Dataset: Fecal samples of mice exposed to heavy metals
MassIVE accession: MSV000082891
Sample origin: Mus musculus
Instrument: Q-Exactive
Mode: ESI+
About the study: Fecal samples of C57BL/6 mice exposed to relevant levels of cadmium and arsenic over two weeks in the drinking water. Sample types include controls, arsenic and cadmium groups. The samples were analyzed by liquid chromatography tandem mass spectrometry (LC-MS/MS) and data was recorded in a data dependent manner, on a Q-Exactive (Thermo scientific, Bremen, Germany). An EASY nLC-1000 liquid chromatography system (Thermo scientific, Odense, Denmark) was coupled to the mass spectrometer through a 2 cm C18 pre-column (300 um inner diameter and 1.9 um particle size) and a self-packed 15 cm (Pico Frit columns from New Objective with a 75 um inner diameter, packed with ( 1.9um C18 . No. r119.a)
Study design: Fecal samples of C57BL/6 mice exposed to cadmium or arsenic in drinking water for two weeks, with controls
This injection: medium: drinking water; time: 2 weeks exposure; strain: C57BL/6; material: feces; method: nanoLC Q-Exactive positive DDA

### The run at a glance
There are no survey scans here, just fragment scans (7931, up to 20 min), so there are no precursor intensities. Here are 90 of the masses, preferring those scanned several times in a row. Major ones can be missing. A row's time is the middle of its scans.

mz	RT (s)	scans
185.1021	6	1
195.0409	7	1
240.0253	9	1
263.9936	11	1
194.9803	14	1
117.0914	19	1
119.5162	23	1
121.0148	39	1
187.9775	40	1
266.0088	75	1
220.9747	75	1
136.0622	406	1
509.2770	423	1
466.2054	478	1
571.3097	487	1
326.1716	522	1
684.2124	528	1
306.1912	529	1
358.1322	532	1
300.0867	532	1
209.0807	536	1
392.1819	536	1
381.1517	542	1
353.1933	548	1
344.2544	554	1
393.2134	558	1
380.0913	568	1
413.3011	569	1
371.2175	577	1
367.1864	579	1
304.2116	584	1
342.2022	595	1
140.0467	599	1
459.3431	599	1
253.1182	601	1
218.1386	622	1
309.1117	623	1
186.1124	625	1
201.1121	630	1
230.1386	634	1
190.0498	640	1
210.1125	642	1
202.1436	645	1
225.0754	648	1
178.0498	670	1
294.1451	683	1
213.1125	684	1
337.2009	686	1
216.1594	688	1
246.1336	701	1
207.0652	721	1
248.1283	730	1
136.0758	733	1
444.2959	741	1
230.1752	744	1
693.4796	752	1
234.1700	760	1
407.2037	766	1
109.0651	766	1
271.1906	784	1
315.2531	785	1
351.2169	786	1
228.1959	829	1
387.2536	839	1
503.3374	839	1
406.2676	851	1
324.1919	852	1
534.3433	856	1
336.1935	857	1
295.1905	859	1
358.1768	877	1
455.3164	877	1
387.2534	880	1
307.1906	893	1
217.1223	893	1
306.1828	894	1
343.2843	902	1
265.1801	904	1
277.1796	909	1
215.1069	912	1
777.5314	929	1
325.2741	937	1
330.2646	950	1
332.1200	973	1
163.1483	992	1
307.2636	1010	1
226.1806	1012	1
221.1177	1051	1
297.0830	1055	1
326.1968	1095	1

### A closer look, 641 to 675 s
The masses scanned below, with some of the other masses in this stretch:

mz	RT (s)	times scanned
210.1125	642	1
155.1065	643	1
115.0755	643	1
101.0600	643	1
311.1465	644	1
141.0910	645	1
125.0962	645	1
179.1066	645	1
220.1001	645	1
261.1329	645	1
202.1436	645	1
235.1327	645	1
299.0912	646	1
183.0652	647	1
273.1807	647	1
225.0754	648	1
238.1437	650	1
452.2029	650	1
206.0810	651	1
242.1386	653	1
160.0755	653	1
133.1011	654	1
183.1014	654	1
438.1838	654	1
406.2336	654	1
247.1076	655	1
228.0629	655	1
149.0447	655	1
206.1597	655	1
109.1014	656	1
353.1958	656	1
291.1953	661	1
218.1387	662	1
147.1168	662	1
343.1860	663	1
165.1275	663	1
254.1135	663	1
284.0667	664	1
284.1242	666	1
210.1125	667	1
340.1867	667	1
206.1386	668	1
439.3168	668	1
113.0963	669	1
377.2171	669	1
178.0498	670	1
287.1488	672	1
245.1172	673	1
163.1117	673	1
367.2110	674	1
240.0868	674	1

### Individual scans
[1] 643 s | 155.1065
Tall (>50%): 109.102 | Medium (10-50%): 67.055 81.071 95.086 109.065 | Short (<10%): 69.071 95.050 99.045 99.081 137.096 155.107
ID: Composition C9H15O2+; not identified further.
Peak assignments:
- 67.055 C5H7+ (loss of C4H8O2)
- 69.071 C5H9+ (loss of C4H6O2)
- 81.071 C6H9+ (loss of C3H6O2)
- 95.050 C6H7O+ (loss of C3H8O)
- 95.086 C7H11+ (loss of C2H4O2)
- 99.045 C5H7O2+ (loss of C4H8)
- 99.081 C6H11O+ (loss of C3H4O)
- 109.065 C7H9O+ (loss of C2H6O)
- 109.102 C8H13+ (loss of CH2O2)
- 137.096 C9H13O+ (loss of H2O)
- 155.107 C9H15O2+ (precursor)

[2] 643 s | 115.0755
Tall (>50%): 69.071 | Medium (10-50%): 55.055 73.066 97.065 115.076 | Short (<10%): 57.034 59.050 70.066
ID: C6H11O2+; most likely C6H10O2 as [M+H]+. No structure assigned. Class: Lactones.
Peak assignments:
- 55.055 C4H7+ (loss of C2H4O2)
- 57.034 C3H5O+ (loss of C3H6O)
- 59.050 C3H7O+ (loss of C3H4O)
- 69.071 C5H9+ (loss of CH2O2)
- 73.066 C4H9O+ (loss of C2H2O)
- 97.065 C6H9O+ (loss of H2O)
- 115.076 C6H11O2+ (precursor)

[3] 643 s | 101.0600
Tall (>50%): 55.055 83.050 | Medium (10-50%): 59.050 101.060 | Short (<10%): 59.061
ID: Composition C5H9O2+; not identified further. Class: Lactones.
Peak assignments:
- 55.055 C4H7+ (loss of CH2O2)
- 59.050 C3H7O+ (loss of C2H2O)
- 83.050 C5H7O+ (loss of H2O)
- 101.060 C5H9O2+ (precursor)

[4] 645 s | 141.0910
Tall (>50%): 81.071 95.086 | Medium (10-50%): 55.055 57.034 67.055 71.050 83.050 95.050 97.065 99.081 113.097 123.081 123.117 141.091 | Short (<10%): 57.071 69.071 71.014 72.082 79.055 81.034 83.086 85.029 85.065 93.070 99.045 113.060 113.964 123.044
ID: C8H13O2+; most likely C8H12O2 as [M+H]+. No structure assigned.
Peak assignments:
- 55.055 C4H7+ (loss of C4H6O2)
- 57.034 C3H5O+ (loss of C5H8O)
- 57.071 C4H9+ (loss of C4H4O2)
- 67.055 C5H7+ (loss of C3H6O2)
- 69.071 C5H9+ (loss of C3H4O2)
- 71.014 C3H3O2+ (loss of C5H10)
- 71.050 C4H7O+ (loss of C4H6O)
- 79.055 C6H7+ (loss of C2H6O2)
- 81.034 C5H5O+ (loss of C3H8O)
- 81.071 C6H9+ (loss of C2H4O2)
- 83.050 C5H7O+ (loss of C3H6O)
- 83.086 C6H11+ (loss of C2H2O2)
- 85.029 C4H5O2+ (loss of C4H8)
- 85.065 C5H9O+ (loss of C3H4O)
- 93.070 C7H9+ (loss of CH4O2)
- 95.050 C6H7O+ (loss of C2H6O)
- 95.086 C7H11+ (loss of CH2O2)
- 97.065 C6H9O+ (loss of C2H4O)
- 99.045 C5H7O2+ (loss of C3H6)
- 99.081 C6H11O+ (loss of C2H2O)
- 113.060 C6H9O2+ (loss of C2H4)
- 113.097 C7H13O+ (loss of CO)
- 123.081 C8H11O+ (loss of H2O)
- 141.091 C8H13O2+ (precursor)

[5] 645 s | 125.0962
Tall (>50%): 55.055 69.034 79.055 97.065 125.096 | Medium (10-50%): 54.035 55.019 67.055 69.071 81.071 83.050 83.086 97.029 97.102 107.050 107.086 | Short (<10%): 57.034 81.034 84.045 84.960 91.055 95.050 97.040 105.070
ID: Composition C8H13O+; not identified further.
Peak assignments:
- 55.019 C3H3O+ (loss of C5H10)
- 55.055 C4H7+ (loss of C4H6O)
- 57.034 C3H5O+ (loss of C5H8)
- 67.055 C5H7+ (loss of C3H6O)
- 69.034 C4H5O+ (loss of C4H8)
- 69.071 C5H9+ (loss of C3H4O)
- 79.055 C6H7+ (loss of C2H6O)
- 81.034 C5H5O+ (loss of C3H8)
- 81.071 C6H9+ (loss of C2H4O)
- 83.050 C5H7O+ (loss of C3H6)
- 83.086 C6H11+ (loss of C2H2O)
- 91.055 C7H7+
- 95.050 C6H7O+ (loss of C2H6)
- 97.065 C6H9O+ (loss of C2H4)
- 97.102 C7H13+ (loss of CO)
- 107.086 C8H11+ (loss of H2O)
- 125.096 C8H13O+ (precursor)

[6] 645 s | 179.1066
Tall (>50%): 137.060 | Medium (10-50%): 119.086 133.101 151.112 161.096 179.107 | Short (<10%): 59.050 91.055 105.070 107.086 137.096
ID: Composition C11H15O2+; not identified further. Possibly formed in the source.
Peak assignments:
- 59.050 C3H7O+ (loss of C8H8O)
- 91.055 C7H7+ (loss of C4H8O2)
- 105.070 C8H9+ (loss of C3H6O2)
- 107.086 C8H11+ (loss of C3H4O2)
- 119.086 C9H11+ (loss of C2H4O2)
- 133.101 C10H13+ (loss of CH2O2)
- 137.060 C8H9O2+ (loss of C3H6)
- 151.112 C10H15O+ (loss of CO)
- 161.096 C11H13O+ (loss of H2O)
- 179.107 C11H15O2+ (precursor)

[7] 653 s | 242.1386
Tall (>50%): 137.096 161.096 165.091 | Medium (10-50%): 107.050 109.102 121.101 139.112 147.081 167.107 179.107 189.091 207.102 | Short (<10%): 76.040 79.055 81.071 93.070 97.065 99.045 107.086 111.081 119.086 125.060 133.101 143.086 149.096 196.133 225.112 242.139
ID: Best ion formula, uncertain: C12H20NO4+.
Peak assignments:
- 76.040 C2H6NO2+ (loss of C10H14O2)
- 79.055 C6H7+ (loss of C6H13NO4)
- 81.071 C6H9+ (loss of C6H11NO4)
- 93.070 C7H9+ (loss of C5H11NO4)
- 97.065 C6H9O+ (loss of C6H11NO3)
- 99.045 C5H7O2+ (loss of C7H13NO2)
- 107.050 C7H7O+ (loss of C5H13NO3)
- 107.086 C8H11+ (loss of C4H9NO4)
- 109.102 C8H13+ (loss of C4H7NO4)
- 111.081 C7H11O+ (loss of C5H9NO3)
- 119.086 C9H11+ (loss of C3H9NO4)
- 121.101 C9H13+ (loss of C3H7NO4)
- 125.060 C7H9O2+ (loss of C5H11NO2)
- 133.101 C10H13+ (loss of C2H7NO4)
- 137.096 C9H13O+ (loss of C3H7NO3)
- 139.112 C9H15O+ (loss of C3H5NO3)
- 143.086 C11H11+
- 147.081 C10H11O+
- 149.096 C10H13O+ (loss of C2H7NO3)
- 161.096 C11H13O+
- 165.091 C10H13O2+ (loss of C2H7NO2)
- 167.107 C10H15O2+ (loss of C2H5NO2)
- 179.107 C11H15O2+ (loss of CH5NO2)
- 189.091 C12H13O2+ (loss of 2 H2O + NH3)
- 196.133 C11H18NO2+ (loss of CH2O2)
- 207.102 C12H15O3+ (loss of H2O + NH3)
- 225.112 C12H17O4+ (loss of NH3)
- 242.139 C12H20NO4+ (precursor)

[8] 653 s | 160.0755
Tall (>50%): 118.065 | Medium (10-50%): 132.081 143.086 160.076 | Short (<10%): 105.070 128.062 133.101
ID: Composition C10H10NO+; not identified further. Class: Indoles and derivatives. Possibly formed in the source.
Peak assignments:
- 105.070 C8H9+ (loss of C2HNO)
- 118.065 C8H8N+ (loss of C2H2O)
- 132.081 C9H10N+ (loss of CO)
- 160.076 C10H10NO+ (precursor)

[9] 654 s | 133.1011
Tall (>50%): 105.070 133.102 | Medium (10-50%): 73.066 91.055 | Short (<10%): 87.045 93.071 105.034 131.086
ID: Composition C10H13+; not identified further.
Peak assignments:
- 91.055 C7H7+ (loss of C3H6)
- 93.071 C7H9+ (loss of C3H4)
- 105.070 C8H9+ (loss of C2H4)
- 133.102 C10H13+ (precursor)

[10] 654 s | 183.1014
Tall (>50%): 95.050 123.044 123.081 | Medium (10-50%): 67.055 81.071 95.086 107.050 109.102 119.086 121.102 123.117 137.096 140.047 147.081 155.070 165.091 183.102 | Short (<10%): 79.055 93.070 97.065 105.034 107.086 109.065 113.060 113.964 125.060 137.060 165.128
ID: C10H15O3+; most likely C10H14O3 as [M+H]+. No structure assigned.
Peak assignments:
- 67.055 C5H7+ (loss of C5H8O3)
- 79.055 C6H7+ (loss of C4H8O3)
- 81.071 C6H9+ (loss of C4H6O3)
- 93.070 C7H9+ (loss of C3H6O3)
- 95.050 C6H7O+ (loss of C4H8O2)
- 95.086 C7H11+ (loss of C3H4O3)
- 97.065 C6H9O+ (loss of C4H6O2)
- 105.034 C7H5O+
- 107.050 C7H7O+ (loss of C3H8O2)
- 107.086 C8H11+ (loss of C2H4O3)
- 109.065 C7H9O+ (loss of C3H6O2)
- 109.102 C8H13+ (loss of C2H2O3)
- 113.060 C6H9O2+ (loss of C4H6O)
- 119.086 C9H11+ (loss of CH2O2 + H2O)
- 121.102 C9H13+ (loss of CH2O3)
- 123.044 C7H7O2+ (loss of C3H8O)
- 123.081 C8H11O+ (loss of C2H4O2)
- 125.060 C7H9O2+ (loss of C3H6O)
- 137.060 C8H9O2+ (loss of C2H6O)
- 137.096 C9H13O+ (loss of CH2O2)
- 140.047 C7H8O3+•
- 147.081 C10H11O+ (loss of 2 H2O)
- 155.070 C8H11O3+ (loss of C2H4)
- 165.091 C10H13O2+ (loss of H2O)
- 183.102 C10H15O3+ (precursor)
Possible structures for C10H14O3 [M+H]+ (probability):
- Ramulosin, CC1CC2CCCC(O)=C2C(=O)O1: 0.08
- Xylariolide F, Cc1oc(=O)ccc1CCC(C)O: 0.05
- something else: 0.87

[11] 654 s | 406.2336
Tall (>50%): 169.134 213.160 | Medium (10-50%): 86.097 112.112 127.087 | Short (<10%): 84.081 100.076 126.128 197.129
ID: C21H32N3O5+; most likely C21H31N3O5 as [M+H]+. No structure assigned.
Peak assignments:
- 84.081 C5H10N+
- 86.097 C5H12N+
- 100.076 C5H10NO+
- 112.112 C7H14N+
- 126.128 C8H16N+
- 127.087 C6H11N2O+
- 169.134 C9H17N2O+
- 197.129 C10H17N2O2+
- 213.160 C11H21N2O2+ (loss of C10H11NO3)

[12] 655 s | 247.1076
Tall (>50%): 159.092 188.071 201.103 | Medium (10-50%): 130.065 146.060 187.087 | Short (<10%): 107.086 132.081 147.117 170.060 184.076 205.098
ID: Putatively N-Acetyltryptophan (C13H14N2O3, [M+H]+): CC(=O)NC(Cc1c[nH]c2ccccc12)C(=O)O Stereochemistry is not determined. (Organic acids and derivatives > Carboxylic acids and derivatives).
Peak assignments:
- 130.065 C9H8N+ indolylmethyl (quinolinium)
- 132.081 C9H10N+ (loss of C4H5NO3)
- 146.060 C9H8NO+ (loss of C4H7NO2)
- 159.092 C10H11N2+ tryptophan immonium
- 170.060 C11H8NO+ (loss of C2H7NO2)
- 184.076 C12H10NO+ (loss of CH5NO2)
- 187.087 C11H11N2O+ (loss of C2H4O2)
- 188.071 C11H10NO2+ (loss of C2H5NO)
- 201.103 C12H13N2O+ (loss of CH2O2)
- 205.098 C11H13N2O2+ (loss of C2H2O)

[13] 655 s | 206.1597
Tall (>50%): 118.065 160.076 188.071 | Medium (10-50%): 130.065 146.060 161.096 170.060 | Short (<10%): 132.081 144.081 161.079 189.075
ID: Not annotated.

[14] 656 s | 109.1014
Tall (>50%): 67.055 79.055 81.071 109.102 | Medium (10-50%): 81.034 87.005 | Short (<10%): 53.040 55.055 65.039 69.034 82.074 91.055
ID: Composition C8H13+; not identified further.
Peak assignments:
- 53.040 C4H5+ (loss of C4H8)
- 55.055 C4H7+ (loss of C4H6)
- 65.039 C5H5+ (loss of C3H8)
- 67.055 C5H7+ (loss of C3H6)
- 79.055 C6H7+ (loss of C2H6)
- 81.071 C6H9+ (loss of C2H4)
- 109.102 C8H13+ (precursor)

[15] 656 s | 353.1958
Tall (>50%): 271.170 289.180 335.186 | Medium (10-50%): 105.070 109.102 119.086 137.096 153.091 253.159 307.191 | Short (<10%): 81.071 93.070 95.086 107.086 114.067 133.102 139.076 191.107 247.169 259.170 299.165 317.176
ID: Composition C19H29O6+; not identified further.
Peak assignments:
- 81.071 C6H9+
- 93.070 C7H9+
- 95.086 C7H11+
- 105.070 C8H9+
- 107.086 C8H11+
- 109.102 C8H13+
- 119.086 C9H11+
- 133.102 C10H13+
- 137.096 C9H13O+
- 139.076 C8H11O2+
- 153.091 C9H13O2+
- 191.107 C12H15O2+ (loss of C7H14O4)
- 247.169 C16H23O2+ (loss of C3H6O4)
- 253.159 C18H21O+
- 259.170 C17H23O2+ (loss of C2H6O4)
- 271.170 C18H23O2+
- 289.180 C18H25O3+ (loss of CH2O2 + H2O)
- 299.165 C19H23O3+ (loss of 3 H2O)
- 307.191 C18H27O4+ (loss of CH2O2)
- 317.176 C19H25O4+ (loss of 2 H2O)
- 335.186 C19H27O5+ (loss of H2O)

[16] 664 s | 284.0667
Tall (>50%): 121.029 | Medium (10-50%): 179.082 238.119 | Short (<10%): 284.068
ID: Best ion formula, uncertain: C14H10N3O4+. Another ion of the same compound would help confirm this.
Peak assignments:
- 121.029 C7H5O2+ (loss of C7H5N3O2)
- 284.068 C14H10N3O4+ (precursor)

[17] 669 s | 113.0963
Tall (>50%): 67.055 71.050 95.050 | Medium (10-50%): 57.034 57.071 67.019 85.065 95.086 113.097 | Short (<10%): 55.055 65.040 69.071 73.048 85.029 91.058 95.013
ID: C7H13O+; most likely C7H12O as [M+H]+. No structure assigned.
Peak assignments:
- 55.055 C4H7+ (loss of C3H6O)
- 57.034 C3H5O+ (loss of C4H8)
- 57.071 C4H9+ (loss of C3H4O)
- 65.040 C5H5+
- 67.055 C5H7+ (loss of C2H6O)
- 69.071 C5H9+ (loss of C2H4O)
- 71.050 C4H7O+ (loss of C3H6)
- 85.065 C5H9O+ (loss of C2H4)
- 95.086 C7H11+ (loss of H2O)
- 113.097 C7H13O+ (precursor)
Possible structures for C7H12O [M+H]+ (probability):
- 4-Heptenal, CCC=CCCC=O: 0.08
- 1-Hepten-3-one, C=CC(=O)CCCC: 0.04
- 3-ethylpenta-1,4-dien-3-ol, C=CC(O)(C=C)CC: 0.04
- 1,6-Heptadien-4-ol, C=CCC(O)CC=C: 0.03
- something else: 0.81

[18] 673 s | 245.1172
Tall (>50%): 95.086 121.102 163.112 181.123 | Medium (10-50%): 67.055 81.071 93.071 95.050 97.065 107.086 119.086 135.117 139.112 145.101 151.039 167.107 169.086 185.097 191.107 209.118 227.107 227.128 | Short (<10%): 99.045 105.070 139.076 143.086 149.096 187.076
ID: Composition C15H17O3+; not identified further.
Peak assignments:
- 67.055 C5H7+ (loss of C10H10O3)
- 81.071 C6H9+ (loss of C9H8O3)
- 93.071 C7H9+ (loss of C8H8O3)
- 95.050 C6H7O+ (loss of C9H10O2)
- 95.086 C7H11+ (loss of C8H6O3)
- 97.065 C6H9O+ (loss of C9H8O2)
- 99.045 C5H7O2+ (loss of C10H10O)
- 105.070 C8H9+ (loss of C7H8O3)
- 107.086 C8H11+ (loss of C7H6O3)
- 119.086 C9H11+ (loss of C6H6O3)
- 121.102 C9H13+ (loss of C6H4O3)
- 139.076 C8H11O2+ (loss of C7H6O)
- 143.086 C11H11+ (loss of C4H6O3)
- 145.101 C11H13+ (loss of C4H4O3)
- 149.096 C10H13O+ (loss of C5H4O2)
- 151.039 C8H7O3+ (loss of C7H10)
- 163.112 C11H15O+ (loss of C4H2O2)
- 169.086 C9H13O3+ (loss of C6H4)
- 185.097 C13H13O+ (loss of C2H4O2)
- 187.076 C12H11O2+ (loss of C3H6O)
- 191.107 C12H15O2+ (loss of C3H2O)
- 227.107 C15H15O2+ (loss of H2O)

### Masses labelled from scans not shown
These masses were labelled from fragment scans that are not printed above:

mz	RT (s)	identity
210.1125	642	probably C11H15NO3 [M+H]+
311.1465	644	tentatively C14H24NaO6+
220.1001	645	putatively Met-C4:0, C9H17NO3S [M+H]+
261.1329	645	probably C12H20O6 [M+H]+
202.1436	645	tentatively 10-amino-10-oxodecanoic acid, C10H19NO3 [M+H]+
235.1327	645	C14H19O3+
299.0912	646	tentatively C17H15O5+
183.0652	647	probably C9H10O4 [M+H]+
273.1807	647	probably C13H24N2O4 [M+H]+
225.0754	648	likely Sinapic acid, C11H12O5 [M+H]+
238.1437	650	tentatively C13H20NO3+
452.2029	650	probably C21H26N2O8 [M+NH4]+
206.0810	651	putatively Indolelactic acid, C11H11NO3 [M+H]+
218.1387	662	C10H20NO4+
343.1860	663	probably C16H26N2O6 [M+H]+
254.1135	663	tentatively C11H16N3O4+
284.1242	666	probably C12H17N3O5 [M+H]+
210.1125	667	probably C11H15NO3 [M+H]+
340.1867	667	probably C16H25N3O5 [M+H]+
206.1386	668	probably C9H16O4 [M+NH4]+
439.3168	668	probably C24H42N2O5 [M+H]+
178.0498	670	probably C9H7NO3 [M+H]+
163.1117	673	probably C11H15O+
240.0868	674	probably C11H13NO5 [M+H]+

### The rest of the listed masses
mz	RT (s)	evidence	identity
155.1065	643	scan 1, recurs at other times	C9H15O2+ (perhaps background, or a peak's tail)
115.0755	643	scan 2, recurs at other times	probably C6H10O2 [M+H]+ (perhaps background, or a peak's tail)
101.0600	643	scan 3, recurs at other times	C5H9O2+ (perhaps background, or a peak's tail)
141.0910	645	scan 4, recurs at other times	probably C8H12O2 [M+H]+ (perhaps background, or a peak's tail)
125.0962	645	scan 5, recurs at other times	C8H13O+ (perhaps background, or a peak's tail)
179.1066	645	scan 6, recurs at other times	C11H15O2+ (perhaps background, or a peak's tail)
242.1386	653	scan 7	tentatively C12H20NO4+
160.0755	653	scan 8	C10H10NO+
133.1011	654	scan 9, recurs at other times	C10H13+ (perhaps background, or a peak's tail)
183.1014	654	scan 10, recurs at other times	probably C10H14O3 [M+H]+ (perhaps background, or a peak's tail)
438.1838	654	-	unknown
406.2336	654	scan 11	probably C21H31N3O5 [M+H]+
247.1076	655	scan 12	putatively N-Acetyltryptophan, C13H14N2O3 [M+H]+
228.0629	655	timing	probably [M+Na]+ of the molecule that gives 206.0810 (putatively Indolelactic acid)
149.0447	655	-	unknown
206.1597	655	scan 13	unknown
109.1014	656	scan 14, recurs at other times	C8H13+ (perhaps background, or a peak's tail)
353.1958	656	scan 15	C19H29O6+
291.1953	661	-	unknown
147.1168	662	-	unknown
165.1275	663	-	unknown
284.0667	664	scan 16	tentatively C14H10N3O4+
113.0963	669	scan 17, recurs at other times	probably C7H12O [M+H]+ (perhaps background, or a peak's tail)
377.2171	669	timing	probably [2M+H]+ of the molecule that gives 206.1386 (C9H16O4)
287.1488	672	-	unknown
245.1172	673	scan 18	C15H17O3+
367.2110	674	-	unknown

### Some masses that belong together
- At 651 s, 2 masses probably come from one molecule, putatively Indolelactic acid (C11H11NO3): 206.0810 [M+H]+ and 228.0629 [M+Na]+.
- At 668 s, 2 masses probably come from one molecule, C9H16O4: 206.1386 [M+NH4]+ and 377.2171 [2M+H]+.